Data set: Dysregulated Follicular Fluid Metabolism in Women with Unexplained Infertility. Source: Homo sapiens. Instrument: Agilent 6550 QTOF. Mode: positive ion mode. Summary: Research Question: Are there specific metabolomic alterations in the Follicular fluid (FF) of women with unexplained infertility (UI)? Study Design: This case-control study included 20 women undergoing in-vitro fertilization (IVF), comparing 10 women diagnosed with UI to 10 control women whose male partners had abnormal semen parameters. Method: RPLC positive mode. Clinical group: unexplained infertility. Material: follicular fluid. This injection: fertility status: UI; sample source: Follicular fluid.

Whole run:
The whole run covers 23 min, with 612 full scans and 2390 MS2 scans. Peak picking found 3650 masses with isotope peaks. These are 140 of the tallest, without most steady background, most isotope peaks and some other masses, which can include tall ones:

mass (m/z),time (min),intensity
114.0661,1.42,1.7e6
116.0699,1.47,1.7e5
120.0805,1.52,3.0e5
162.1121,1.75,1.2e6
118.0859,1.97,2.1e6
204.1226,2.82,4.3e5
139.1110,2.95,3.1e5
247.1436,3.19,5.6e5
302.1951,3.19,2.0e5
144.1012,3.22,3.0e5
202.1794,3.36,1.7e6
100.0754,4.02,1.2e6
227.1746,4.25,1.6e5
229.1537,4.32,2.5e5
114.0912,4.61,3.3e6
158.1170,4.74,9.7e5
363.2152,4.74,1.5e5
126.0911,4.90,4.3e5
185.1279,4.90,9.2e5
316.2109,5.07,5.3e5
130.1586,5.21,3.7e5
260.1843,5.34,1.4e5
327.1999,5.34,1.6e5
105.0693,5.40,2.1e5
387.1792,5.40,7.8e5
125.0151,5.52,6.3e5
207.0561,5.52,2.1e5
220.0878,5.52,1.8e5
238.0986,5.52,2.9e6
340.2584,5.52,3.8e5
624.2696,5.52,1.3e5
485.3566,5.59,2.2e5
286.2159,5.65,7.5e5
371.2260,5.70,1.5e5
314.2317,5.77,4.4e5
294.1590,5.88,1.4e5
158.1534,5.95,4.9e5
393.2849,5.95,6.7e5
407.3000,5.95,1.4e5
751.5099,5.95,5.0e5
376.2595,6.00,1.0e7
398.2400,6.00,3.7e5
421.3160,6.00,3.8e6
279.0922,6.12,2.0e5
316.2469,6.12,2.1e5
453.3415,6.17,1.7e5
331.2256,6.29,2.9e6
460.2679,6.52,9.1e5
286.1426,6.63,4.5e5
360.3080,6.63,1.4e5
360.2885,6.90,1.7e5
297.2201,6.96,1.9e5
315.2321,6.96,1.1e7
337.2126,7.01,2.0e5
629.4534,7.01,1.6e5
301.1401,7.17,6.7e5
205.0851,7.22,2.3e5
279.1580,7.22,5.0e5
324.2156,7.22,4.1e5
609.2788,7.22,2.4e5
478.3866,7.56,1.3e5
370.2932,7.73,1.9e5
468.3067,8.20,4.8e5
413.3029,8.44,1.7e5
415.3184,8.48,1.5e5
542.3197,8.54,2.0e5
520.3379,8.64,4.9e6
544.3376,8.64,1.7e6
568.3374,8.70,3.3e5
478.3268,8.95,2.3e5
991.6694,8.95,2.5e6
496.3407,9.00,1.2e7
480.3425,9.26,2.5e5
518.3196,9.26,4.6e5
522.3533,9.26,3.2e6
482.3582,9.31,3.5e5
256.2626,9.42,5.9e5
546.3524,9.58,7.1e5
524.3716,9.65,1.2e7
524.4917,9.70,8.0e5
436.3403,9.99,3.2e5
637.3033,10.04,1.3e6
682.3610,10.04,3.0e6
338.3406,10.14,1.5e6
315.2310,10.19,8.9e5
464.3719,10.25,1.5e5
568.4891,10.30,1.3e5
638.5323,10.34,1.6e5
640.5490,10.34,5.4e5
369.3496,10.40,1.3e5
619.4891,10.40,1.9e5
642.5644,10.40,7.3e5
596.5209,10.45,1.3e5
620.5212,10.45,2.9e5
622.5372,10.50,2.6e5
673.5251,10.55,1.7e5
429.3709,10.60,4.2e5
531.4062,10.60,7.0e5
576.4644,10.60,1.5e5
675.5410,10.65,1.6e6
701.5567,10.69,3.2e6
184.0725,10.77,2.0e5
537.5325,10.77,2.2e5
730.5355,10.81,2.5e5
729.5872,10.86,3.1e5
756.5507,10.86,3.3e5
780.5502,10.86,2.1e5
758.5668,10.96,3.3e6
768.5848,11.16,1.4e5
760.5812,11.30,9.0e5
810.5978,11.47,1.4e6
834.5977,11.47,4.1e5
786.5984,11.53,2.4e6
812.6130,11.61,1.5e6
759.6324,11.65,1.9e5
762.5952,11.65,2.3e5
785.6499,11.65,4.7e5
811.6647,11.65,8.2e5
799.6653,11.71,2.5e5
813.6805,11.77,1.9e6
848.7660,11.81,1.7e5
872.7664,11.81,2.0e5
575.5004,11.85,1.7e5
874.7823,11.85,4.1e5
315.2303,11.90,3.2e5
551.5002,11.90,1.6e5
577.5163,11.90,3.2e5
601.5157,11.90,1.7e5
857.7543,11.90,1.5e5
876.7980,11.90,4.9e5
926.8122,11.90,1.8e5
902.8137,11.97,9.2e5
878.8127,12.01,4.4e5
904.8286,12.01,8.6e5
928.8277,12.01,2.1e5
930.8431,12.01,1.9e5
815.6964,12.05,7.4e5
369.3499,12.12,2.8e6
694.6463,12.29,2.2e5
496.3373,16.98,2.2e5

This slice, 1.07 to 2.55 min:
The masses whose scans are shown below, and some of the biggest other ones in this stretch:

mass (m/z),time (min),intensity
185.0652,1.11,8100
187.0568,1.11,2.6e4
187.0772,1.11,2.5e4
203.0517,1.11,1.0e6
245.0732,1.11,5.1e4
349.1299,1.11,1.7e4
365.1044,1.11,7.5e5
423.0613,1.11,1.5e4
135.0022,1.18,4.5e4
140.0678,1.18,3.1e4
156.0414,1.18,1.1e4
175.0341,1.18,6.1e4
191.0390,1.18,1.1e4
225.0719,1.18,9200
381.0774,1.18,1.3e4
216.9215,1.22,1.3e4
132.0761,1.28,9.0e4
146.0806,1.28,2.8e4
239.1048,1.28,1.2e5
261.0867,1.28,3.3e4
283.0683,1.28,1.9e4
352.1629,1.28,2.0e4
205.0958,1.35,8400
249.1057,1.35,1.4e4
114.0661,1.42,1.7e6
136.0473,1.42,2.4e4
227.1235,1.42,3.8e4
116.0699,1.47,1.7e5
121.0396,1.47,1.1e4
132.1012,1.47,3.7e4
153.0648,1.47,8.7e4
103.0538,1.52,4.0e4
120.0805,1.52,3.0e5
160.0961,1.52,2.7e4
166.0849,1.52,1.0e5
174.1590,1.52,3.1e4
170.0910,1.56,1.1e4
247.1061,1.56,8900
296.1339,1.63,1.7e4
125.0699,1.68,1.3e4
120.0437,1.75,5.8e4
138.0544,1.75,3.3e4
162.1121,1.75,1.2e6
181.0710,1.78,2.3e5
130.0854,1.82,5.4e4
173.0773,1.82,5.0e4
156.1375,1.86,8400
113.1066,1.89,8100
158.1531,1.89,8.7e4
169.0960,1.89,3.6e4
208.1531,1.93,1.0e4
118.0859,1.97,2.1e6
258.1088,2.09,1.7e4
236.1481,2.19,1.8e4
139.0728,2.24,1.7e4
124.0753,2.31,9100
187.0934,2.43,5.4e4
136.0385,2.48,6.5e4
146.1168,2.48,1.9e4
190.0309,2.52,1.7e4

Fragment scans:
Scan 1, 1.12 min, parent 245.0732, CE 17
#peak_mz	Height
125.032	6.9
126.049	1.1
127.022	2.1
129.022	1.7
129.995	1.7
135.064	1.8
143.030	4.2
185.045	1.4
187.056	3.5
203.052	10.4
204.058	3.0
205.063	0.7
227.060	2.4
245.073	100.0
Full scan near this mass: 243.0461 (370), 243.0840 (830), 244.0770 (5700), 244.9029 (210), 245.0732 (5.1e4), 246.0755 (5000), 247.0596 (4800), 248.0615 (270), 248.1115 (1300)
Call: Ion formula probably C7H14N2NaO6+. Confidence 0.73.
Fragment ions: 245.073 C7H14N2NaO6+ precursor; 203.052 C6H12NaO6+ loss of CH2N2; 187.056 C6H12NaO5+ loss of CH2N2O; 135.064 C5H11O4+; 125.032 C3H6N2NaO2+
Candidates for C7H14N2O6 [M+Na]+, with the chance of each: Antibiotic SF 1933, NC(=O)NC(C=O)C(O)C(O)C(O)CO: 36%; 3,4,5-trihydroxy-6-(hydroxymethyl)oxane-2-carbohydrazide, NNC(=O)C1OC(CO)C(O)C(O)C1O: 10%; CN(N=O)C1OC(CO)C(O)C(O)C1O: 6%; something else: 48%

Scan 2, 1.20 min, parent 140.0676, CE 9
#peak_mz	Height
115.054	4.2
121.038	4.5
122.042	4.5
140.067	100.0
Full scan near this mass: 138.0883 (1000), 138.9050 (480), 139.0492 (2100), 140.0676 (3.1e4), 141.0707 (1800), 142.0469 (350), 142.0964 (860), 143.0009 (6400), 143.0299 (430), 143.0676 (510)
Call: The ion is C5H11NNaO2+. This ion alone may not settle the call.

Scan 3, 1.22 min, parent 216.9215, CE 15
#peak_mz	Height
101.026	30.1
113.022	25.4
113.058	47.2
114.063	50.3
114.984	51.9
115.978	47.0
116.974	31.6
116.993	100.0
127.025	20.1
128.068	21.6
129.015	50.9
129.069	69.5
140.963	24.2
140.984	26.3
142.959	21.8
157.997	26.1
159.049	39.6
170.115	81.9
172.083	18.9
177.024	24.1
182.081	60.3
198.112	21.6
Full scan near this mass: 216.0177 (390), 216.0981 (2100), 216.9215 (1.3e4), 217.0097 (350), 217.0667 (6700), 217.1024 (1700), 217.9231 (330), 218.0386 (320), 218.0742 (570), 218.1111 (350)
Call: Unknown.

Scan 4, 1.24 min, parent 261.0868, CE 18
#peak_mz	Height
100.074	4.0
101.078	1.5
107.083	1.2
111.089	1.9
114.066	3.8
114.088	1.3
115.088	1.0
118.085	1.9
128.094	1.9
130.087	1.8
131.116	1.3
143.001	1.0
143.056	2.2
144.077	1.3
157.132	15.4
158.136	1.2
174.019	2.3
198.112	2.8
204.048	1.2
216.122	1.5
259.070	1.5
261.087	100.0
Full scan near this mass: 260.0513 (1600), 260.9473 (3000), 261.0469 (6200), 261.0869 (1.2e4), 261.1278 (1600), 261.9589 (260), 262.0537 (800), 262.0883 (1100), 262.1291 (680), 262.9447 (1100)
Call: [M+Na]+ of C8H18N2O4S, probably 4-(2-Hydroxyethyl)-1-piperazineethanesulfonic acid, O=S(=O)(O)CCN1CCN(CCO)CC1. Confidence 0.89. Likely class: Diazinanes. This scan alone may not settle the call.
Fragment ions: 261.087 C8H18N2NaO4S+ precursor; 174.019 C4H9NNaO3S+ loss of C4H9NO; 157.132 C8H17N2O+ from *CCN1CCN(CCO)CC1; 111.089 C4H12N2Na+; 100.074 C5H10NO+
Candidates for C8H18N2O4S [M+Na]+, with the chance of each: 4-(2-Hydroxyethyl)-1-piperazineethanesulfonic acid, O=S(=O)(O)CCN1CCN(CCO)CC1: 89%; something else: 11%

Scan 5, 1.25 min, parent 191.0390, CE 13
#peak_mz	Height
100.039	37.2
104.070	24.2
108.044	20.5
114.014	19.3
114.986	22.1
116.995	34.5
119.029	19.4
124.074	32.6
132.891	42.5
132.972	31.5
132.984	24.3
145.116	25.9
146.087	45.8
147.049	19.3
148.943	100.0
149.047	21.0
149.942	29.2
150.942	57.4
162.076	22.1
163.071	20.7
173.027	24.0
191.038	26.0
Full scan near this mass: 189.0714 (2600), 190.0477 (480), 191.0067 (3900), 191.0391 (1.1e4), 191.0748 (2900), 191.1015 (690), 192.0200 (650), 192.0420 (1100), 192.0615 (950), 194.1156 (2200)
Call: Mass differences fit CO2 to 147.049.

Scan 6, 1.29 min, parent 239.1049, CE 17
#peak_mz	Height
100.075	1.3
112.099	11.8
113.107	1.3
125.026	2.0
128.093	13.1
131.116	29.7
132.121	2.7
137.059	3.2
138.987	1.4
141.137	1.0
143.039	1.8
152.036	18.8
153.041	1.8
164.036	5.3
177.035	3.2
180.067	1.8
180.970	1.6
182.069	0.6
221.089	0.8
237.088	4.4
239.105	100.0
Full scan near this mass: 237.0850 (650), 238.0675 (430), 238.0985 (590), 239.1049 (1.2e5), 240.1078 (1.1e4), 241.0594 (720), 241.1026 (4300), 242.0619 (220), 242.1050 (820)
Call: Elutes with scan 4, and the two masses fit one molecule, C8H18N2O4S, as [M+Na]+ there and [M+H]+ here. [M+H]+ of C8H18N2O4S; a weak lead is 4-(2-Hydroxyethyl)-1-piperazineethanesulfonic acid, O=S(=O)(O)CCN1CCN(CCO)CC1 or something close to it. Confidence 0.70.
Fragment ions: 239.105 C8H19N2O4S+ precursor; 180.067 C6H14NO3S+ loss of C2H5NO; 164.036 C5H10NO3S+ loss of C3H9NO; 152.036 C4H10NO3S+ loss of C4H9NO; 137.059 C8H9O2+; 131.116 C6H15N2O+; 125.026 C3H9O3S+; 113.107 C6H13N2+; 100.075 C5H10NO+
Candidates for C8H18N2O4S [M+H]+, with the chance of each: 4-(2-Hydroxyethyl)-1-piperazineethanesulfonic acid, O=S(=O)(O)CCN1CCN(CCO)CC1: 39%; something else: 61%

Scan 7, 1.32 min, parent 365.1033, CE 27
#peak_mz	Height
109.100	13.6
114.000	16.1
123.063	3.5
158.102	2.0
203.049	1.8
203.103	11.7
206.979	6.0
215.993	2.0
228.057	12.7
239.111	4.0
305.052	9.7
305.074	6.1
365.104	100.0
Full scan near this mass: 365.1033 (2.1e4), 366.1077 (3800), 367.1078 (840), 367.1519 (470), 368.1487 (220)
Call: Ion formula probably C12H22NaO11+. This scan alone may not settle the call.

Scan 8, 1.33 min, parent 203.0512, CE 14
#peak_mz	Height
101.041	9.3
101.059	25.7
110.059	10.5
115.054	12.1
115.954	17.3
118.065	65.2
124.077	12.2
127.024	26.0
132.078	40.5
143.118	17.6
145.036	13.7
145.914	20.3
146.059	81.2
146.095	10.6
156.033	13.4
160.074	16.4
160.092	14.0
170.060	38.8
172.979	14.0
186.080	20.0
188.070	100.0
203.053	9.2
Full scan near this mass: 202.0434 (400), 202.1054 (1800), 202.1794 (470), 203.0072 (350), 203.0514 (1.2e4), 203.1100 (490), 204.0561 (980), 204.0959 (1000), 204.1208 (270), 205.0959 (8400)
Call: By mass alone: 115.054 C9H7+.

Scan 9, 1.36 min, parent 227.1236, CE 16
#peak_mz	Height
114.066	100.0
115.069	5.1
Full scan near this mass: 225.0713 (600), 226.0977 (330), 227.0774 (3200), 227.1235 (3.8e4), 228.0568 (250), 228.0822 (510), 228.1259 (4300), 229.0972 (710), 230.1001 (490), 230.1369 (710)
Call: The ion is C8H15N6O2+. Confidence 0.97.
Fragment ions: 114.066 C4H8N3O+

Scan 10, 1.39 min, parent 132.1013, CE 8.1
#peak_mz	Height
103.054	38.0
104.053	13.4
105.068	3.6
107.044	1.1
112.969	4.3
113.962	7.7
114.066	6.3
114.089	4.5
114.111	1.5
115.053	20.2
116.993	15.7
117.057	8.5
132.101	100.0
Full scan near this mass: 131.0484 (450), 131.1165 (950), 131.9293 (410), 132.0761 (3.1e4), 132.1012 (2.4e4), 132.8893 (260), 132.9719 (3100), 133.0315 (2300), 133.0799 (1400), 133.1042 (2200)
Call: The ion is C6H14NO2+. The spectrum may be mixed.

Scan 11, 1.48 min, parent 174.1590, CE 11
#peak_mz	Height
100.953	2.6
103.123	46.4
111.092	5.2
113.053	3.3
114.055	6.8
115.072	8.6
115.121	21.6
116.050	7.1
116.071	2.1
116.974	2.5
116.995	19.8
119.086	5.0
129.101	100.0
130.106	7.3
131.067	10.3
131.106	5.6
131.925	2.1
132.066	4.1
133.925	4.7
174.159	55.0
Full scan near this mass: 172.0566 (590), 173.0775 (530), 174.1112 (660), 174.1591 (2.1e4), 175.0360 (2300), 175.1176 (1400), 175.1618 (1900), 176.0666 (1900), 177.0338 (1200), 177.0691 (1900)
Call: Mass differences fit C2H7N to 129.101. By mass alone: 131.106 C7H15O2+.

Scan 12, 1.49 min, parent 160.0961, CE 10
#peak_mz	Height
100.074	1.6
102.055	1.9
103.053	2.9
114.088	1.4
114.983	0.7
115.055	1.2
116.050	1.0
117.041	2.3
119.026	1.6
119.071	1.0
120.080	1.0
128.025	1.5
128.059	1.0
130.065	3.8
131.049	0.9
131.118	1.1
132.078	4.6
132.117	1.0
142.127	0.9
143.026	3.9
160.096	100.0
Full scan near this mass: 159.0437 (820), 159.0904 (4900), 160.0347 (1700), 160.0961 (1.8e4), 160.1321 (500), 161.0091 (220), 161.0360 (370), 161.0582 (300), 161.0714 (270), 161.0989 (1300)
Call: The ion is C7H14NO3+.

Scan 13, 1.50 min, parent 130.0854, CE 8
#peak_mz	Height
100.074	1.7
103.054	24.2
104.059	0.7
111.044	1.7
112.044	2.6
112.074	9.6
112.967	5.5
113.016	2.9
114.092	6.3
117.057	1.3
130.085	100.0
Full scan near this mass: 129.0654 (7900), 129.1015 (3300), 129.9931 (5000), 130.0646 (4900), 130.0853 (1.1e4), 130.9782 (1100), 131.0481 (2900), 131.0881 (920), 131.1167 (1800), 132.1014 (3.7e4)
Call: Ion formula probably C6H12NO2+. This scan alone may not settle the call.

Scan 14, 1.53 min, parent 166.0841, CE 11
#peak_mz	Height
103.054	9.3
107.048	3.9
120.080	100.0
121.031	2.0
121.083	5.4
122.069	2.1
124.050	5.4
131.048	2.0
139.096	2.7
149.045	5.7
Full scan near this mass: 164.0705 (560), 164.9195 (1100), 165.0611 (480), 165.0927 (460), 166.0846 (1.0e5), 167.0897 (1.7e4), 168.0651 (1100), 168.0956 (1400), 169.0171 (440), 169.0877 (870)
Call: By mass alone: 124.050 C5H6N3O+, 120.080 C8H10N+, 103.054 C8H7+. Possible markers: 120.080 (phenylalanine immonium).

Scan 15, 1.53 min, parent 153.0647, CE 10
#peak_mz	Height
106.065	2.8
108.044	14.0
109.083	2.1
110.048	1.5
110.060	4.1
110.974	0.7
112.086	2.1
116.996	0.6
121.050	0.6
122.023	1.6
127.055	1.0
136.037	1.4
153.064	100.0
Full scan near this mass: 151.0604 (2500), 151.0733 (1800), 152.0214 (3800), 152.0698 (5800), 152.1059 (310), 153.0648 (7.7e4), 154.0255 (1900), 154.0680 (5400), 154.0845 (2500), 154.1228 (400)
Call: [M+H]+ of C7H8N2O2, probably N1-Methyl-2-pyridone-5-carboxamide, Cn1cc(C(N)=O)ccc1=O. This scan alone may not settle the call. Confidence 0.84.
Fragment ions: 153.064 C7H9N2O2+ precursor; 122.023 C6H4NO2+ loss of CH5N; 110.060 C6H8NO+ loss of HNCO; 108.044 C6H6NO+ loss of CH3NO
Candidates for C7H8N2O2 [M+H]+, with the chance of each: N1-Methyl-2-pyridone-5-carboxamide, Cn1cc(C(N)=O)ccc1=O: 84%; something else: 16%

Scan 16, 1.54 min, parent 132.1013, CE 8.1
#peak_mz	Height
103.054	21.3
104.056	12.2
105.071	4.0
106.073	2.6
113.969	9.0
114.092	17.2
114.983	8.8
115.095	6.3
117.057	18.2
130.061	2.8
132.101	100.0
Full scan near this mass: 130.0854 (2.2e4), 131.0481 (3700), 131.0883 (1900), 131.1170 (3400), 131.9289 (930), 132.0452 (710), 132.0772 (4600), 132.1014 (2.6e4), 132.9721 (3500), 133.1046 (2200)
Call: The ion is C6H14NO2+.

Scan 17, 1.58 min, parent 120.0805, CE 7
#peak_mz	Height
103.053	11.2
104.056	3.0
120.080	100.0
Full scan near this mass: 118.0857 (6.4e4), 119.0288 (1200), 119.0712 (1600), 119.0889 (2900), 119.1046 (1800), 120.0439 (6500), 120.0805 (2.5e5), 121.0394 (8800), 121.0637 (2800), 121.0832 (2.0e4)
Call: Ion formula probably C8H10N+. Confidence 0.68.
Fragment ions: 120.080 C8H10N+ precursor; 103.053 C8H7+ loss of NH3

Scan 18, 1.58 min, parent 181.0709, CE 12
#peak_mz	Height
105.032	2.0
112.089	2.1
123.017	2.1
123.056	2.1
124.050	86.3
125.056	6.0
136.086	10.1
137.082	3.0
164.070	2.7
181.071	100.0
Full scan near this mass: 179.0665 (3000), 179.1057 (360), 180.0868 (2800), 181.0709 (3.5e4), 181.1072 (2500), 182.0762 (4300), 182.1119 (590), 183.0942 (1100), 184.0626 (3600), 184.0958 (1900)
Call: Ion C7H9N4O2+, likely [M+H]+ of C7H8N4O2; structure open. This scan alone may not settle the call. Confidence 0.84.
Fragment ions: 181.071 C7H9N4O2+ precursor; 124.050 C5H6N3O+ loss of C2H3NO
Candidates for C7H8N4O2 [M+H]+, with the chance of each: Paraxanthine, Cn1c(O)nc2ncn(C)c2c1=O: 21%; Cn1c2ncnc-2c(O)n(C)c1=O: 9%; Theophylline, Cn1c(=O)c2[nH]cnc2n(C)c1=O: 8%; something else: 62%

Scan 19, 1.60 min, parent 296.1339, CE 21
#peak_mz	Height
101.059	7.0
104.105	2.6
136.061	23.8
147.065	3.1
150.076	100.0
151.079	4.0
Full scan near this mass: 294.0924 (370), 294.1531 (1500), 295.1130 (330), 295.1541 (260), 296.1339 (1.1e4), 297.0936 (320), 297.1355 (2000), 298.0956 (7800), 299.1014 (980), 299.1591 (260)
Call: Ion C12H18N5O4+, likely [M+H]+ of C12H17N5O4; structure open. Confidence 0.84.
Fragment ions: 150.076 C6H8N5+; 101.059 C5H9O2+
Candidates, with the chance of each: N(6),2'-O-dimethyladenosine, CNc1ncnc2c1ncn2C1OC(CO)C(O)C1OC as [M+H]+: 13%; CNc1ncnc2c1ncn2C1OC(CO)C(OC)C1O as [M+H]+: 7%; COC1C(O)C(CO)OC1[n+]1cn(C)c2c(N)ncnc21 as [M]+: 3%; something else: 77%

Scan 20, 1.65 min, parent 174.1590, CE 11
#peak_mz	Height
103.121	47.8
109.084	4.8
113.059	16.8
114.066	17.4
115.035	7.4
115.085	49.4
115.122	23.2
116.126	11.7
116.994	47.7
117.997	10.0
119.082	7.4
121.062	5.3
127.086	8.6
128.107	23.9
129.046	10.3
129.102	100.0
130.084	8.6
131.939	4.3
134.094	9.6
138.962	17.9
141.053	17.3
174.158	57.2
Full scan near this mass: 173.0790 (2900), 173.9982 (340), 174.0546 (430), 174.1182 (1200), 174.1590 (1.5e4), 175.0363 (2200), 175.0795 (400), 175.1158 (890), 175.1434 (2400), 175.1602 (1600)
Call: Mass differences fit C2H7N to 129.102, C3H9N to 115.085. By mass alone: 129.102 C6H13N2O+, 115.085 C5H11N2O+.

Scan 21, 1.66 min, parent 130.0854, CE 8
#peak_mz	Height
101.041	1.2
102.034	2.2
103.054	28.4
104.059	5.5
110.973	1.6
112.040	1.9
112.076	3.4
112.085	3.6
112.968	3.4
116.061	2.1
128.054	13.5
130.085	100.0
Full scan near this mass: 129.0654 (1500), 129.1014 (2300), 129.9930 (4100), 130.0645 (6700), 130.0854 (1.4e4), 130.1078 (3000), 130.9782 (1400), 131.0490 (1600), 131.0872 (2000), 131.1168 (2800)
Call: Ion C6H12NO2+, likely [M+H]+ of C6H11NO2; structure open. The spectrum may be mixed.

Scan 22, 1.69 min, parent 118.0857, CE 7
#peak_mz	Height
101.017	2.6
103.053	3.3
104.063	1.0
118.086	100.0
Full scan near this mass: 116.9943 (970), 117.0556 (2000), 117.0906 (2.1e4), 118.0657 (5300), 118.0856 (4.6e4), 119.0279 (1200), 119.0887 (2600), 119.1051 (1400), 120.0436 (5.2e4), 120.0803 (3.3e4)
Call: The ion is C5H12NO2+.

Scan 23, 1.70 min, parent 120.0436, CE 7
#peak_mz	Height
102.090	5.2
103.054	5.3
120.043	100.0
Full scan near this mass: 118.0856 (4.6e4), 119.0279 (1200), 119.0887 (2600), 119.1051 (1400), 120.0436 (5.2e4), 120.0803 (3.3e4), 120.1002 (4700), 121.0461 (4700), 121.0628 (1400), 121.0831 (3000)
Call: The ion is C7H6NO+. This ion alone may not settle the call.

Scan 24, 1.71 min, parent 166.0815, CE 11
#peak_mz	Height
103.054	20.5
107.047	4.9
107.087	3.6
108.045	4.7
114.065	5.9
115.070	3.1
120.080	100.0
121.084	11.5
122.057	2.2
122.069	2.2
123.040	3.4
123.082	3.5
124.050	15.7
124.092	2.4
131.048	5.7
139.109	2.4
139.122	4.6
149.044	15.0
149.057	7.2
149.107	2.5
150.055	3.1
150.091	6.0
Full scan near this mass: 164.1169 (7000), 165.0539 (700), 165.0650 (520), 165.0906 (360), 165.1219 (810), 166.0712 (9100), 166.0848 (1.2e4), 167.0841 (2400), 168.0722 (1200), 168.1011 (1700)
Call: By mass alone: 114.065 C4H8N3O+.

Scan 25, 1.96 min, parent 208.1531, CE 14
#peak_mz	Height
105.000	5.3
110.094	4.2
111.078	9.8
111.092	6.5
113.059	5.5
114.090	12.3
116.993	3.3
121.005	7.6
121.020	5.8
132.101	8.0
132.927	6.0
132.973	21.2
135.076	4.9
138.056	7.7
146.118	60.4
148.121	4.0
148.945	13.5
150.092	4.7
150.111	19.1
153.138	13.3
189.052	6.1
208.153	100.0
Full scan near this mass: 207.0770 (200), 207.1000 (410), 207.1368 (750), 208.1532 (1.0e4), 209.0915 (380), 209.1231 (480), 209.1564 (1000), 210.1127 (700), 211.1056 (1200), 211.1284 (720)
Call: Ion formula probably C9H22NO4+. Confidence 0.60.
Fragment ions: 208.153 C9H22NO4+ precursor; 150.111 C6H16NO3+ loss of C3H6O; 146.118 C7H16NO2+ loss of C2H6O2; 132.101 C6H14NO2+ loss of C3H8O2; 114.090 C6H12NO+; 113.059 C6H9O2+

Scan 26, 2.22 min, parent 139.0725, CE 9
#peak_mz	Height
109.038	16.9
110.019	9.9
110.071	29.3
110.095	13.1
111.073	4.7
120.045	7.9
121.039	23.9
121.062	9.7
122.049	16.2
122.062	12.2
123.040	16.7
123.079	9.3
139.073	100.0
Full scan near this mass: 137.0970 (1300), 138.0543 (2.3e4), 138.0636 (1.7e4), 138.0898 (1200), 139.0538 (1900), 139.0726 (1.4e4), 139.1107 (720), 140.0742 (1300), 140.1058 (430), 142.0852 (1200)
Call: Mass differences fit H2O to 121.062. By mass alone: 110.071 C5H8N3+, 109.038 C5H5N2O+. Possible markers: 110.071 (histidine immonium).

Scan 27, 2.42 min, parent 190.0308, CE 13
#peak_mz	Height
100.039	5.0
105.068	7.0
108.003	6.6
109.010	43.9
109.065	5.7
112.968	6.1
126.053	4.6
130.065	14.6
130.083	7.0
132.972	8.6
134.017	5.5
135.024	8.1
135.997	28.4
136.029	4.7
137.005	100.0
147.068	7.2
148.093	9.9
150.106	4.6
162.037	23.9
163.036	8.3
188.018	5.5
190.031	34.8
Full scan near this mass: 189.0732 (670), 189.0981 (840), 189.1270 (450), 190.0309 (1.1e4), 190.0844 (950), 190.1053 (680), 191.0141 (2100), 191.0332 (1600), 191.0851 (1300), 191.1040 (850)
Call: The ion is C10H8NOS+. This scan alone may not settle the call. Confidence 0.97.
Fragment ions: 190.031 C10H8NOS+ precursor; 162.037 C9H8NS+ loss of CO; 137.005 C7H5OS+ loss of C3H3N; 135.997 C7H4OS+•; 130.065 C9H8N+ loss of COS; 109.010 C6H5S+ loss of C4H3NO
Candidates for C10H9NO2S [M+H-H2O]+, with the chance of each: 2-(2-cyanoethylsulfanyl)benzoic acid, N#CCCSc1ccccc1C(=O)O: 8%; 2-(1-cyanoethylsulfanyl)benzoic acid, CC(C#N)Sc1ccccc1C(=O)O: 3%; something else: 89%

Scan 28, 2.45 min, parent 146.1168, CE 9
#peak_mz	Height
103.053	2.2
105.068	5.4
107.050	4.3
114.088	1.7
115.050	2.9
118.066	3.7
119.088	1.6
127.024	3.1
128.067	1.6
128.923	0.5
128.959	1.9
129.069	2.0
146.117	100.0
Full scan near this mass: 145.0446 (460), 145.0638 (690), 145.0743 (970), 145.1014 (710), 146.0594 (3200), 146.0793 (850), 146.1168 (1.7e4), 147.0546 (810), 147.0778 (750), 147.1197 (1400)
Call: Ion formula probably C7H16NO2+.

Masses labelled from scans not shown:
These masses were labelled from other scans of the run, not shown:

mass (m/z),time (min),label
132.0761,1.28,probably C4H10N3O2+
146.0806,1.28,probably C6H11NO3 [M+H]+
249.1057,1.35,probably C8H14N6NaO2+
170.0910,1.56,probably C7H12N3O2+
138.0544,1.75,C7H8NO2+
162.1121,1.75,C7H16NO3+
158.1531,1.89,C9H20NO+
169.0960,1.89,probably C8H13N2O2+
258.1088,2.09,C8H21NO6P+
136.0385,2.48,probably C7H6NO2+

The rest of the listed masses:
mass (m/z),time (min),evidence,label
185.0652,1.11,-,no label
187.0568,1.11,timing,probably an in-source fragment of the molecule that gives 245.0732 (tentatively C7H14N2NaO6+)
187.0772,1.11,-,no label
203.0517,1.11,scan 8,no label
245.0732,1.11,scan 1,tentatively C7H14N2NaO6+
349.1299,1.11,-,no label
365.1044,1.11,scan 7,tentatively C12H22NaO11+
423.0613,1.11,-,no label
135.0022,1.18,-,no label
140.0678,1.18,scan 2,probably C5H11NNaO2+
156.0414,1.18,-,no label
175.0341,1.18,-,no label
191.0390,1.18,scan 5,no label
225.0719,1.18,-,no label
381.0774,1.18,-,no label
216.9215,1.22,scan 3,no label
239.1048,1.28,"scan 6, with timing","probably [M+H]+ of the molecule that gives 261.0867 (C8H18N2O4S), usually a lab contaminant"
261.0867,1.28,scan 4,"likely 4-(2-Hydroxyethyl)-1-piperazineethanesulfonic acid, C8H18N2O4S [M+Na]+, usually a lab contaminant"
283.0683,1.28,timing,"probably [M+2Na-H]+ of the molecule that gives 261.0867 (C8H18N2O4S), usually a lab contaminant"
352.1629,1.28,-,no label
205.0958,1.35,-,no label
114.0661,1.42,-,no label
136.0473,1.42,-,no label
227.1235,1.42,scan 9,C8H15N6O2+
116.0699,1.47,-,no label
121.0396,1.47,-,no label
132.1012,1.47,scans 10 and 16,probably C6H14NO2+ (the spectrum may be mixed)
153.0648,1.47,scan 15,"likely N1-Methyl-2-pyridone-5-carboxamide, C7H8N2O2 [M+H]+"
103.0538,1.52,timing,probably an in-source fragment of the molecule that gives 120.0805 (tentatively C8H10N+)
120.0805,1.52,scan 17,tentatively C8H10N+
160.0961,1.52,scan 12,probably C7H14NO3+
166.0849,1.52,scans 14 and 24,no label
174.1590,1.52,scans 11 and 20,no label
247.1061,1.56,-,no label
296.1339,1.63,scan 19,probably C12H17N5O4 [M+H]+
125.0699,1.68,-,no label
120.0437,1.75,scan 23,probably C7H6NO+
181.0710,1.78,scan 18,probably C7H8N4O2 [M+H]+
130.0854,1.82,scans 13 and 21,probably C6H11NO2 [M+H]+ (the spectrum may be mixed)
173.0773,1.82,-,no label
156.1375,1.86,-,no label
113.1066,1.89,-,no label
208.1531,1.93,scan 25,tentatively C9H22NO4+
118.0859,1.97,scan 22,probably C5H12NO2+
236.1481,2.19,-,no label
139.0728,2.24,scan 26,no label
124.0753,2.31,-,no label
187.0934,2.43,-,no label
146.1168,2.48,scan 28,tentatively C7H16NO2+
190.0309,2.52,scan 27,probably C10H8NOS+

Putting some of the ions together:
- At 1.28 min, 3 masses probably come from one molecule, likely 4-(2-Hydroxyethyl)-1-piperazineethanesulfonic acid (C8H18N2O4S), usually a lab contaminant: 261.0867 [M+Na]+, 239.1048 [M+H]+ and 283.0683 [M+2Na-H]+.